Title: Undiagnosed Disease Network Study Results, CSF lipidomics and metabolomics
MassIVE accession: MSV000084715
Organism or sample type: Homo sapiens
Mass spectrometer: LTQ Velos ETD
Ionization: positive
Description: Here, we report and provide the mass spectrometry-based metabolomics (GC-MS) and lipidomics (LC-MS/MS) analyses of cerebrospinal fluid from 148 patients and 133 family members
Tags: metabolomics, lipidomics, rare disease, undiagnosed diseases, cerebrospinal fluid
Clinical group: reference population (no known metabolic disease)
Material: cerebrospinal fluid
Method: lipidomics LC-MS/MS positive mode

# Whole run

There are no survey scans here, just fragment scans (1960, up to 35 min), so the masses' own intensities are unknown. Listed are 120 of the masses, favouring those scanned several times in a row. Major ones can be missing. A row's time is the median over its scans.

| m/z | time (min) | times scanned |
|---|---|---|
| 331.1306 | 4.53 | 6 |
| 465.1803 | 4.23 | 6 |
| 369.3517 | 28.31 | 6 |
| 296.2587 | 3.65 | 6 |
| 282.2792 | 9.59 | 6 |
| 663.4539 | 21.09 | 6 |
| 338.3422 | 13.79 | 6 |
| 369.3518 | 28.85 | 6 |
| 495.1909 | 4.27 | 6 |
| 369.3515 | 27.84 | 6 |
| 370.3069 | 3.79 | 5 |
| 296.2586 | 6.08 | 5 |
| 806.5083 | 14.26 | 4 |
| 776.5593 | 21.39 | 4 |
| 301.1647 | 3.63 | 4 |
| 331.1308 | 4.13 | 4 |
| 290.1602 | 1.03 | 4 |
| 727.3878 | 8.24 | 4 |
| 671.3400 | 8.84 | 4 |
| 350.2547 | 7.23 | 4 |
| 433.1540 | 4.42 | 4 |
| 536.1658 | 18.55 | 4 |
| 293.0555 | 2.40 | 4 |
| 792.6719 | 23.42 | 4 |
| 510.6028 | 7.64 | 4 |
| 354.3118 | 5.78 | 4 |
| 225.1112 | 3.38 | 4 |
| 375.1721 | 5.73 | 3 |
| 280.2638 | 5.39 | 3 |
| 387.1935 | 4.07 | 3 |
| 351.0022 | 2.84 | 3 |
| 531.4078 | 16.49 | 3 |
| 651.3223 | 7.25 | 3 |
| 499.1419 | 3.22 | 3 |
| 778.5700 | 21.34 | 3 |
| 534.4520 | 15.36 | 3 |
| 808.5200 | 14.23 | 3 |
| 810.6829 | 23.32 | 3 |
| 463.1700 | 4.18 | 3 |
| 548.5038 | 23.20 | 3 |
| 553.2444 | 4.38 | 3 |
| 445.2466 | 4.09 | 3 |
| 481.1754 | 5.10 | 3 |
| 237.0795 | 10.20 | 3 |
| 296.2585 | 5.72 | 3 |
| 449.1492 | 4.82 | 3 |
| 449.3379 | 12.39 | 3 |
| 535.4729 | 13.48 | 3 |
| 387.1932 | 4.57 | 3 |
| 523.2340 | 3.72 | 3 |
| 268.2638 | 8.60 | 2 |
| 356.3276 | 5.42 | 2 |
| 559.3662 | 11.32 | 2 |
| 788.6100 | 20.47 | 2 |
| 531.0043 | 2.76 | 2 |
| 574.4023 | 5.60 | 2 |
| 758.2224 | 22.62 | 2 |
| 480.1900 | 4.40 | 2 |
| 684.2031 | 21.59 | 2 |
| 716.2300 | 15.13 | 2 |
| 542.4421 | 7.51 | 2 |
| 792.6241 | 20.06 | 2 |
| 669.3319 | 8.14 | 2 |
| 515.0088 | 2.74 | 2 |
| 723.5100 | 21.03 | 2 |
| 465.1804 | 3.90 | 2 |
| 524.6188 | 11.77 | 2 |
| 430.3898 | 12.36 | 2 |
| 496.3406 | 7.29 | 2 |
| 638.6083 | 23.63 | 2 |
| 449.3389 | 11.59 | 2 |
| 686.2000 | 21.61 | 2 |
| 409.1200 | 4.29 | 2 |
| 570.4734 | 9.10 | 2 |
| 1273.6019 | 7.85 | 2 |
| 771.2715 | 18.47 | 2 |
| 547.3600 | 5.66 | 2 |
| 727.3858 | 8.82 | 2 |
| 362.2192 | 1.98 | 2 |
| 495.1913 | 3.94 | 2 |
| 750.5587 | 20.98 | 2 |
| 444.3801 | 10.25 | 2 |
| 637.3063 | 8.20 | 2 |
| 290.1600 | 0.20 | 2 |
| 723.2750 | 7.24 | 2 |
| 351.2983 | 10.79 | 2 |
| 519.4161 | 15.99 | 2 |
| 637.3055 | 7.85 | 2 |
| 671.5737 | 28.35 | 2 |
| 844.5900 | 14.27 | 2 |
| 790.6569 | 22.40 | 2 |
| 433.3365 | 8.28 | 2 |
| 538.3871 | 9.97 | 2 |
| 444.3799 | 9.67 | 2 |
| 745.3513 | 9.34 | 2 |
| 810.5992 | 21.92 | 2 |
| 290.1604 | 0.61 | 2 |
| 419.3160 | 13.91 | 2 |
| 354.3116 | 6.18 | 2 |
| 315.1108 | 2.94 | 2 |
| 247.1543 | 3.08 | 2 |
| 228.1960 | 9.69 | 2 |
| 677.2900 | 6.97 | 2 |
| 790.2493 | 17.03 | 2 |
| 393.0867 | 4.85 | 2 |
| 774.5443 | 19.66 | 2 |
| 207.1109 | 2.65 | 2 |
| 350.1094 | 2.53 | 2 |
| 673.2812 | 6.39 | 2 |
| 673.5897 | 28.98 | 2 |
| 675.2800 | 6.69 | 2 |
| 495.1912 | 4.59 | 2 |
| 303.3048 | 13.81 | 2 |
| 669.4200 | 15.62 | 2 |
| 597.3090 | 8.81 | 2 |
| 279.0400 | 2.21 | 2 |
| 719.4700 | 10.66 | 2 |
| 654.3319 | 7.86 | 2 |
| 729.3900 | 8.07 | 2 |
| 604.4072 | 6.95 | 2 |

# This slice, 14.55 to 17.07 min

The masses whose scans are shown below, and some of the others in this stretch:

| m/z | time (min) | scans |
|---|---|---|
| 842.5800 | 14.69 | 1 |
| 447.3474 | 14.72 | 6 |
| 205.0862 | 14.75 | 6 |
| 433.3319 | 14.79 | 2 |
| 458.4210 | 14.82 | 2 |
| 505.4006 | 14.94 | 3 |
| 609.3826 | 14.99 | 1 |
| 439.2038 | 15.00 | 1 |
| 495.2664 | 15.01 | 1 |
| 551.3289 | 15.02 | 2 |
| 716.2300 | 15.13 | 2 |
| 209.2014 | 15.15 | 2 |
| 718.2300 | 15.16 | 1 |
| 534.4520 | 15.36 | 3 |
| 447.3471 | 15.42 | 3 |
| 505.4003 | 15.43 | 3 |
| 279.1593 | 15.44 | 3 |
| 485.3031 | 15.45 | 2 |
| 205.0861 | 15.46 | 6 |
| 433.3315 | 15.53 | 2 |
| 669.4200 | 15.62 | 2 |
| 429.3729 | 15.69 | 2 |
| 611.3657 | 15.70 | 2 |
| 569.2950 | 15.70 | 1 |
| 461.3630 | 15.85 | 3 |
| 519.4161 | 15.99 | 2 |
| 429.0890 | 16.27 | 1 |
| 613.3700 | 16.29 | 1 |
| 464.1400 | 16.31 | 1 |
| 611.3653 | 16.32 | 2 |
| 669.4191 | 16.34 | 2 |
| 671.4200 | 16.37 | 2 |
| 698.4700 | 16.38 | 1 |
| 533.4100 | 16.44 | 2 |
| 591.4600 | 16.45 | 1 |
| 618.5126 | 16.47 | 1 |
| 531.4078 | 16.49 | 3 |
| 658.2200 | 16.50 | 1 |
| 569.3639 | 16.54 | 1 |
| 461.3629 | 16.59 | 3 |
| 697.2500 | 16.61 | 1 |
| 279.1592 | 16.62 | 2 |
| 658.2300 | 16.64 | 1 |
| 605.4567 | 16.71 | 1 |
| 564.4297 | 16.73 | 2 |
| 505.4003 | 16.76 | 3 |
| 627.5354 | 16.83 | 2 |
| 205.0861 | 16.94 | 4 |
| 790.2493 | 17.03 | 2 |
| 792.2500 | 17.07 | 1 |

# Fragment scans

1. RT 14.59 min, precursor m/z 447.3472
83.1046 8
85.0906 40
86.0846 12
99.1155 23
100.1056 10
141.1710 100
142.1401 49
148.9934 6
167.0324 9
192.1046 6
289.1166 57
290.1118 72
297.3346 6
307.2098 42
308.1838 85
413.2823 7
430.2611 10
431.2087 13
Tentative composition C28H47O4+. This scan alone may not settle the call. Some main peaks are unassigned, so the spectrum may be mixed.

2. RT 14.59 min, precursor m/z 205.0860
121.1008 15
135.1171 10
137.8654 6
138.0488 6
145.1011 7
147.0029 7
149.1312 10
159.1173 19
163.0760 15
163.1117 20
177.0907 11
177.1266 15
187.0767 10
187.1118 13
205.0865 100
Tentative composition C12H13O3+. This scan alone may not settle the call.

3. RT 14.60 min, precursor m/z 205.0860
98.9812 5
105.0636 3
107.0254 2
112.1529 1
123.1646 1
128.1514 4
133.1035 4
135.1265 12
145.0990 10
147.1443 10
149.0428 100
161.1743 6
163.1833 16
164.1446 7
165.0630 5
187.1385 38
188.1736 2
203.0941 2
Tentative composition C12H13O3+. This scan alone may not settle the call. Some main peaks are unassigned, so the spectrum may be mixed.

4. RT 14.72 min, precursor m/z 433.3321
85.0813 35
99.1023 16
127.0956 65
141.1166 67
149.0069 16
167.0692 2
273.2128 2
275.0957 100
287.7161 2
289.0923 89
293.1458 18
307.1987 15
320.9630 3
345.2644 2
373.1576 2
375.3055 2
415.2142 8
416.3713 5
Tentative composition C27H45O4+. This scan alone may not settle the call. Some main peaks are unassigned, so the spectrum may be mixed.

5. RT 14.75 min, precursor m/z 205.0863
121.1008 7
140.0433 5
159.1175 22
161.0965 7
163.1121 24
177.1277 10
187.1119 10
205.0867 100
Tentative composition C12H13O3+. This scan alone may not settle the call.

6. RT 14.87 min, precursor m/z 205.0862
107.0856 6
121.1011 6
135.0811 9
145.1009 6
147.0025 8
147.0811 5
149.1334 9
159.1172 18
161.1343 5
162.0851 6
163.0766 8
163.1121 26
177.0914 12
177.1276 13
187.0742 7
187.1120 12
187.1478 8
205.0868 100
Tentative composition C12H13O3+. This scan alone may not settle the call.

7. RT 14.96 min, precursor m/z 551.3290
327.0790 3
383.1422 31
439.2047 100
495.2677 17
Tentatively bis(2,4-ditert-butylphenyl) phenyl phosphate, CC(C)(C)c1ccc(OP(=O)(Oc2ccccc2)Oc2ccc(C(C)(C)C)cc2C(C)(C)C)c(C(C)(C)C)c1 (C34H47O4P, [M+H]+). Likely class: Organic phosphoric acids and derivatives.
Annotated peaks:
495.2677 C30H40O4P+
439.2047 C26H32O4P+
383.1422 C22H24O4P+
Ranked candidates for C34H47O4P [M+H]+:
0.55 bis(2,4-ditert-butylphenyl) phenyl phosphate, CC(C)(C)c1ccc(OP(=O)(Oc2ccccc2)Oc2ccc(C(C)(C)C)cc2C(C)(C)C)c(C(C)(C)C)c1
0.45 other

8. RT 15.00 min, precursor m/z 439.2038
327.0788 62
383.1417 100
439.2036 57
Ion C26H32O4P+, likely [M+H]+ of C26H31O4P; structure open.
Annotated peaks:
439.2036 C26H32O4P+ (precursor)
383.1417 C22H24O4P+
327.0788 C18H16O4P+

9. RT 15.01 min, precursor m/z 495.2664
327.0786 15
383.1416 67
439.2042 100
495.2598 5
Tentatively tris(4-tert-butylphenyl) phosphate, CC(C)(C)c1ccc(OP(=O)(Oc2ccc(C(C)(C)C)cc2)Oc2ccc(C(C)(C)C)cc2)cc1 (C30H39O4P, [M+H]+). Likely class: Organic phosphoric acids and derivatives.
Annotated peaks:
439.2042 C26H32O4P+
383.1416 C22H24O4P+
327.0786 C18H16O4P+
Ranked candidates for C30H39O4P [M+H]+:
0.53 tris(4-tert-butylphenyl) phosphate, CC(C)(C)c1ccc(OP(=O)(Oc2ccc(C(C)(C)C)cc2)Oc2ccc(C(C)(C)C)cc2)cc1
0.09 Tris(tert-butylphenyl) phosphate, CC(C)(C)c1ccccc1OP(=O)(Oc1ccccc1C(C)(C)C)Oc1ccccc1C(C)(C)C
0.06 tris[4-(2-methylpropyl)phenyl] phosphate, CC(C)Cc1ccc(OP(=O)(Oc2ccc(CC(C)C)cc2)Oc2ccc(CC(C)C)cc2)cc1
0.32 other

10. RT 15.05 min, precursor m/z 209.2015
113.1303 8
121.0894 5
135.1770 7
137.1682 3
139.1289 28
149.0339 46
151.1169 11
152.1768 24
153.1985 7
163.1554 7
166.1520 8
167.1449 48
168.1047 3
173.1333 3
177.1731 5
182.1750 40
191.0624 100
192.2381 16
Reads as siloxane background ion. This scan alone may not settle the call.

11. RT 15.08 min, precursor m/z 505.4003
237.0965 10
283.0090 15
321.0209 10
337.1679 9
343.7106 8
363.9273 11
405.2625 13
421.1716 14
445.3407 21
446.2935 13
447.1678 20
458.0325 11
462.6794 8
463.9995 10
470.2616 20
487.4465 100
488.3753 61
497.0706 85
Tentative composition C30H53N2O4+. Some main peaks are unassigned, so the spectrum may be mixed.

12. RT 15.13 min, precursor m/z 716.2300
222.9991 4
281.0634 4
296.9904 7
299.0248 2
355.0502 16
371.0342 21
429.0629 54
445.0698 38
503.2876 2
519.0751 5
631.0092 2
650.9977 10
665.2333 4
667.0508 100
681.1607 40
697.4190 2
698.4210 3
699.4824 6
Reads as siloxane background ion. This scan alone may not settle the call.

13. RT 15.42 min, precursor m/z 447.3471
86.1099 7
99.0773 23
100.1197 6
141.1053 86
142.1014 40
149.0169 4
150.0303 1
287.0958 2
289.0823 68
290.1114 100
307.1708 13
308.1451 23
Tentative composition C28H47O4+. This scan alone may not settle the call. Some main peaks are unassigned, so the spectrum may be mixed.

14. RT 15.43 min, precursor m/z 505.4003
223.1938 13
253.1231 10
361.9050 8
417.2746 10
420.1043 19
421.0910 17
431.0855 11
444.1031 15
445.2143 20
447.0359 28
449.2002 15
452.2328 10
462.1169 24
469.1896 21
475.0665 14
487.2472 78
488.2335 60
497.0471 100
Tentative composition C30H53N2O4+. This scan alone may not settle the call. Some main peaks are unassigned, so the spectrum may be mixed.

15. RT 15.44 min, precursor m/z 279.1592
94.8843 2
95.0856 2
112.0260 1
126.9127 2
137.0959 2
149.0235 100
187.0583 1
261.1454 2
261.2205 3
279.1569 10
[M+H]+ of C16H22O4; a weak lead is Dibutyl phthalate, CCCCOC(=O)c1ccccc1C(=O)OCCCC or something close to it. Likely class: Benzene and substituted derivatives.
Annotated peaks:
279.1569 C16H23O4+ (precursor)
149.0235 C8H5O3+

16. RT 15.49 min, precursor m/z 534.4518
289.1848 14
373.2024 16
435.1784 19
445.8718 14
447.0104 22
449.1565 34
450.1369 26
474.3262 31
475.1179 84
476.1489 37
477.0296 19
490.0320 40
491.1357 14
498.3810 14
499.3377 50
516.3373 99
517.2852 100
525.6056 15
Tentative composition C33H60NO4+. This scan alone may not settle the call. Some main peaks are unassigned, so the spectrum may be mixed.

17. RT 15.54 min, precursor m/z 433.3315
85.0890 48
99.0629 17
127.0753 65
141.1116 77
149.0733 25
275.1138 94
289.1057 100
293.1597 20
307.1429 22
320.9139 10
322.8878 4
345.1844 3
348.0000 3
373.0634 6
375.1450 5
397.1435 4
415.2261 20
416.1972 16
Tentative composition C27H45O4+. Some main peaks are unassigned, so the spectrum may be mixed.

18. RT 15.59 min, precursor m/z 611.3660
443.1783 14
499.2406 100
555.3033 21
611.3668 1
Tentative composition C40H52O3P+. Likely class: Benzene and substituted derivatives.
Annotated peaks:
611.3668 C40H52O3P+ (precursor)
555.3033 C36H44O3P+
499.2406 C32H36O3P+
443.1783 C28H28O3P+
Ranked candidates for C40H51O3P [M+H]+:
0.10 CC(C)(C)c1ccc(OP(Oc2ccc(-c3ccccc3)cc2)Oc2ccc(C(C)(C)C)cc2C(C)(C)C)c(C(C)(C)C)c1 (in silico)
0.90 other

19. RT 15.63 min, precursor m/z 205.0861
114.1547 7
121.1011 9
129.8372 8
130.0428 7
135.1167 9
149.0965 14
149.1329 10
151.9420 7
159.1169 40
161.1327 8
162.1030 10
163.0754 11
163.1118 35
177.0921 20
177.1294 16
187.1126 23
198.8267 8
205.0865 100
Tentative composition C12H13O3+. This scan alone may not settle the call.

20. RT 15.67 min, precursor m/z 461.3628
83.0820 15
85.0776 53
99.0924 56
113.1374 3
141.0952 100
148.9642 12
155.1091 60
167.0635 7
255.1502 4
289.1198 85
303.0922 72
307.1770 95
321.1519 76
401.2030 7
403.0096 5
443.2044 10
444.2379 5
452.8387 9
Tentative composition C29H49O4+. This scan alone may not settle the call. Some main peaks are unassigned, so the spectrum may be mixed.

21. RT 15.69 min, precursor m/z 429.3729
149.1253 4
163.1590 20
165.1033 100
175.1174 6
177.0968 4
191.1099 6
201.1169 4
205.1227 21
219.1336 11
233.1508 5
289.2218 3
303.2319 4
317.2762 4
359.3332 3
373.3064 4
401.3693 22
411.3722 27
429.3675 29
Composition C29H49O2+; not identified further. This scan alone may not settle the call. Some main peaks are unassigned, so the spectrum may be mixed.

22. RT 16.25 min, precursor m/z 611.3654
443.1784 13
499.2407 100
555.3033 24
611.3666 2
Tentative composition C40H52O3P+. Likely class: Benzene and substituted derivatives.
Annotated peaks:
611.3666 C40H52O3P+ (precursor)
555.3033 C36H44O3P+
499.2407 C32H36O3P+
443.1784 C28H28O3P+
Ranked candidates for C40H51O3P [M+H]+:
0.10 CC(C)(C)c1ccc(OP(Oc2ccc(-c3ccccc3)cc2)Oc2ccc(C(C)(C)C)cc2C(C)(C)C)c(C(C)(C)C)c1 (in silico)
0.90 other

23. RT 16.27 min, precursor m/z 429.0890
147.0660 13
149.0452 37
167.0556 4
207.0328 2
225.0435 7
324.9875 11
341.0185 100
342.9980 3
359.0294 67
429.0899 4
Reads as siloxane background ion.

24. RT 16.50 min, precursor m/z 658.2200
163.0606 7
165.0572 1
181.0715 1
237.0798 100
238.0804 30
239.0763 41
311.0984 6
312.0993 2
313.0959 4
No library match. Formula candidates: C33H37N3NaO8S+ 0.23. By mass alone: 163.0606 C6H11O5+.

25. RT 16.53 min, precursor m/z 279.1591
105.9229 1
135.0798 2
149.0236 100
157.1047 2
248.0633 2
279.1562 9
Ion C16H23O4+, likely [M+H]+ of C16H22O4; structure open. Likely class: Benzene and substituted derivatives.
Annotated peaks:
279.1562 C16H23O4+ (precursor)
149.0236 C8H5O3+

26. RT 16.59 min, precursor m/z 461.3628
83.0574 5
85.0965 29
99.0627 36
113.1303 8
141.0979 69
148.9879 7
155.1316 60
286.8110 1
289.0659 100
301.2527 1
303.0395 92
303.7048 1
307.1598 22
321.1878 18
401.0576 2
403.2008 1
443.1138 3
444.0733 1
Tentative composition C29H49O4+. This scan alone may not settle the call. Some main peaks are unassigned, so the spectrum may be mixed.

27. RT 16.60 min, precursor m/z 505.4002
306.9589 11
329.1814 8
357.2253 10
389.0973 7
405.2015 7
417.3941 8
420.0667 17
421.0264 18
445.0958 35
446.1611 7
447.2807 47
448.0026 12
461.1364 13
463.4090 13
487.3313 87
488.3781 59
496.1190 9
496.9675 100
Tentative composition C30H53N2O4+. This scan alone may not settle the call.

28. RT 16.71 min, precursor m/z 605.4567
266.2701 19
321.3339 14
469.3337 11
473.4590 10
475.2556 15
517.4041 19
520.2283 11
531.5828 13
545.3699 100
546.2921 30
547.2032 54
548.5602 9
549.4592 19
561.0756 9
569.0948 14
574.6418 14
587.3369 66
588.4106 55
Tentative composition C40H61O4+.

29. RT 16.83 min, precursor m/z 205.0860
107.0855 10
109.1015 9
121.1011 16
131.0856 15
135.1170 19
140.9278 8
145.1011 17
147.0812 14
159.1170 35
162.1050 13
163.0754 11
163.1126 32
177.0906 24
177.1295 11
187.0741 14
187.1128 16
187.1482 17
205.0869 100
Tentative composition C12H13O3+.

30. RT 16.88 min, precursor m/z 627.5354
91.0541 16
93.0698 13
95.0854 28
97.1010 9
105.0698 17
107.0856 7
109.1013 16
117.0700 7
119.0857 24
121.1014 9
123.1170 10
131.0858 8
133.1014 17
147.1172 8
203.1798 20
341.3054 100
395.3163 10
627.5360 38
Tentative composition C41H71O4+.
Annotated peaks:
627.5360 C41H71O4+ (precursor)
395.3163 C24H43O4+
341.3054 C21H41O3+
203.1798 C15H23+
147.1172 C11H15+
133.1014 C10H13+
131.0858 C10H11+
123.1170 C9H15+
121.1014 C9H13+
119.0857 C9H11+
117.0700 C9H9+
109.1013 C8H13+
107.0856 C8H11+
105.0698 C8H9+
97.1010 C7H13+
95.0854 C7H11+
93.0698 C7H9+
91.0541 C7H7+

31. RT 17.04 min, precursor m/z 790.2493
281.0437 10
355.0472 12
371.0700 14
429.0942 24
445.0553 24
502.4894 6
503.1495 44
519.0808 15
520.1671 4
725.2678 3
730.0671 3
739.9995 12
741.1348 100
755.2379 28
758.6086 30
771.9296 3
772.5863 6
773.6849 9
Reads as siloxane background ion. This scan alone may not settle the call.

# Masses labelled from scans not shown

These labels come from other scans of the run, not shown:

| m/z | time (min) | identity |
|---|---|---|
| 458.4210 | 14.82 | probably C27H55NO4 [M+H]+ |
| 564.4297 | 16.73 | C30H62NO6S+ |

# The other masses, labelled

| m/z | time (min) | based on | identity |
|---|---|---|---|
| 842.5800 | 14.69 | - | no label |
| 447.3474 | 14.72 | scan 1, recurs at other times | tentatively C28H47O4+ (the spectrum may be mixed) (perhaps background, or a peak's tail) |
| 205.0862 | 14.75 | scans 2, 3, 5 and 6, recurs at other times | tentatively C12H13O3+ (perhaps background, or a peak's tail) |
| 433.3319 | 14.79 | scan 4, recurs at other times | tentatively C27H45O4+ (the spectrum may be mixed) (perhaps background, or a peak's tail) |
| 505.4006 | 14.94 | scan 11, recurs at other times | tentatively C30H53N2O4+ (the spectrum may be mixed) (perhaps background, or a peak's tail) |
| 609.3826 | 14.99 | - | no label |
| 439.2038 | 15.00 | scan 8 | probably C26H31O4P [M+H]+ |
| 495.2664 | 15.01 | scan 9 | tentatively tris(4-tert-butylphenyl) phosphate, C30H39O4P [M+H]+, usually a lab contaminant |
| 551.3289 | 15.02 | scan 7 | tentatively bis(2,4-ditert-butylphenyl) phenyl phosphate, C34H47O4P [M+H]+, usually a lab contaminant |
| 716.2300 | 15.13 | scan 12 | probably a siloxane background ion |
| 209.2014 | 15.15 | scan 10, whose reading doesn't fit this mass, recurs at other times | no label (perhaps background, or a peak's tail) |
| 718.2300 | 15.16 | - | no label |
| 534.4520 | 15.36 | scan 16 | tentatively C33H60NO4+ (the spectrum may be mixed) |
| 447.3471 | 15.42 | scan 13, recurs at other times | tentatively C28H47O4+ (the spectrum may be mixed) (perhaps background, or a peak's tail) |
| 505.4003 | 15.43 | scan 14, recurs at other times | tentatively C30H53N2O4+ (the spectrum may be mixed) (perhaps background, or a peak's tail) |
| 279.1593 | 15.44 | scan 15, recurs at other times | tentatively Dibutyl phthalate or an isomer, C16H22O4 [M+H]+, usually a lab contaminant (perhaps background, or a peak's tail) |
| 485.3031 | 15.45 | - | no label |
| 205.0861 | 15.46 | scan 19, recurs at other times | tentatively C12H13O3+ (perhaps background, or a peak's tail) |
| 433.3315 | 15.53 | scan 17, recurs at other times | tentatively C27H45O4+ (the spectrum may be mixed) (perhaps background, or a peak's tail) |
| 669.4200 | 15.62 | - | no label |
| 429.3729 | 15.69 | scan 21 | probably C29H49O2+ (the spectrum may be mixed) |
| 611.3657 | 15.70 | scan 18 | tentatively C40H52O3P+ |
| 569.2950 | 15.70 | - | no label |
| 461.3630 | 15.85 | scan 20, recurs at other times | tentatively C29H49O4+ (the spectrum may be mixed) (perhaps background, or a peak's tail) |
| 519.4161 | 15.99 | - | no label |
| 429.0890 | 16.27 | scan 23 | probably a siloxane background ion |
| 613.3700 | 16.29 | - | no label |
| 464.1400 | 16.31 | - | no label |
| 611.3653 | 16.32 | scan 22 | tentatively C40H52O3P+ |
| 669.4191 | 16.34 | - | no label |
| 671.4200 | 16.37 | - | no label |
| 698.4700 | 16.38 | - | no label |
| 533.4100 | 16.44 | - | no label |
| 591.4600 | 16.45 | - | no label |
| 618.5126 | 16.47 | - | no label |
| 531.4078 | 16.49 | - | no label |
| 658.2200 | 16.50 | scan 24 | no label |
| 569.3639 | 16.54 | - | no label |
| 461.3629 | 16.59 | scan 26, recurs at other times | tentatively C29H49O4+ (the spectrum may be mixed) (perhaps background, or a peak's tail) |
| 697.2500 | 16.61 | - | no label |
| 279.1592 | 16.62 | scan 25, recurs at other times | probably C16H22O4 [M+H]+ (perhaps background, or a peak's tail) |
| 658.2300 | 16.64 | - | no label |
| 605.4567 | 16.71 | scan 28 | tentatively C40H61O4+ |
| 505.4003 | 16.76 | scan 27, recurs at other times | tentatively C30H53N2O4+ (perhaps background, or a peak's tail) |
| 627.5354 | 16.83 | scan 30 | tentatively C41H71O4+ |
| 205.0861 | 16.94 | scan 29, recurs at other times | tentatively C12H13O3+ (perhaps background, or a peak's tail) |
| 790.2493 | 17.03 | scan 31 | probably a siloxane background ion |
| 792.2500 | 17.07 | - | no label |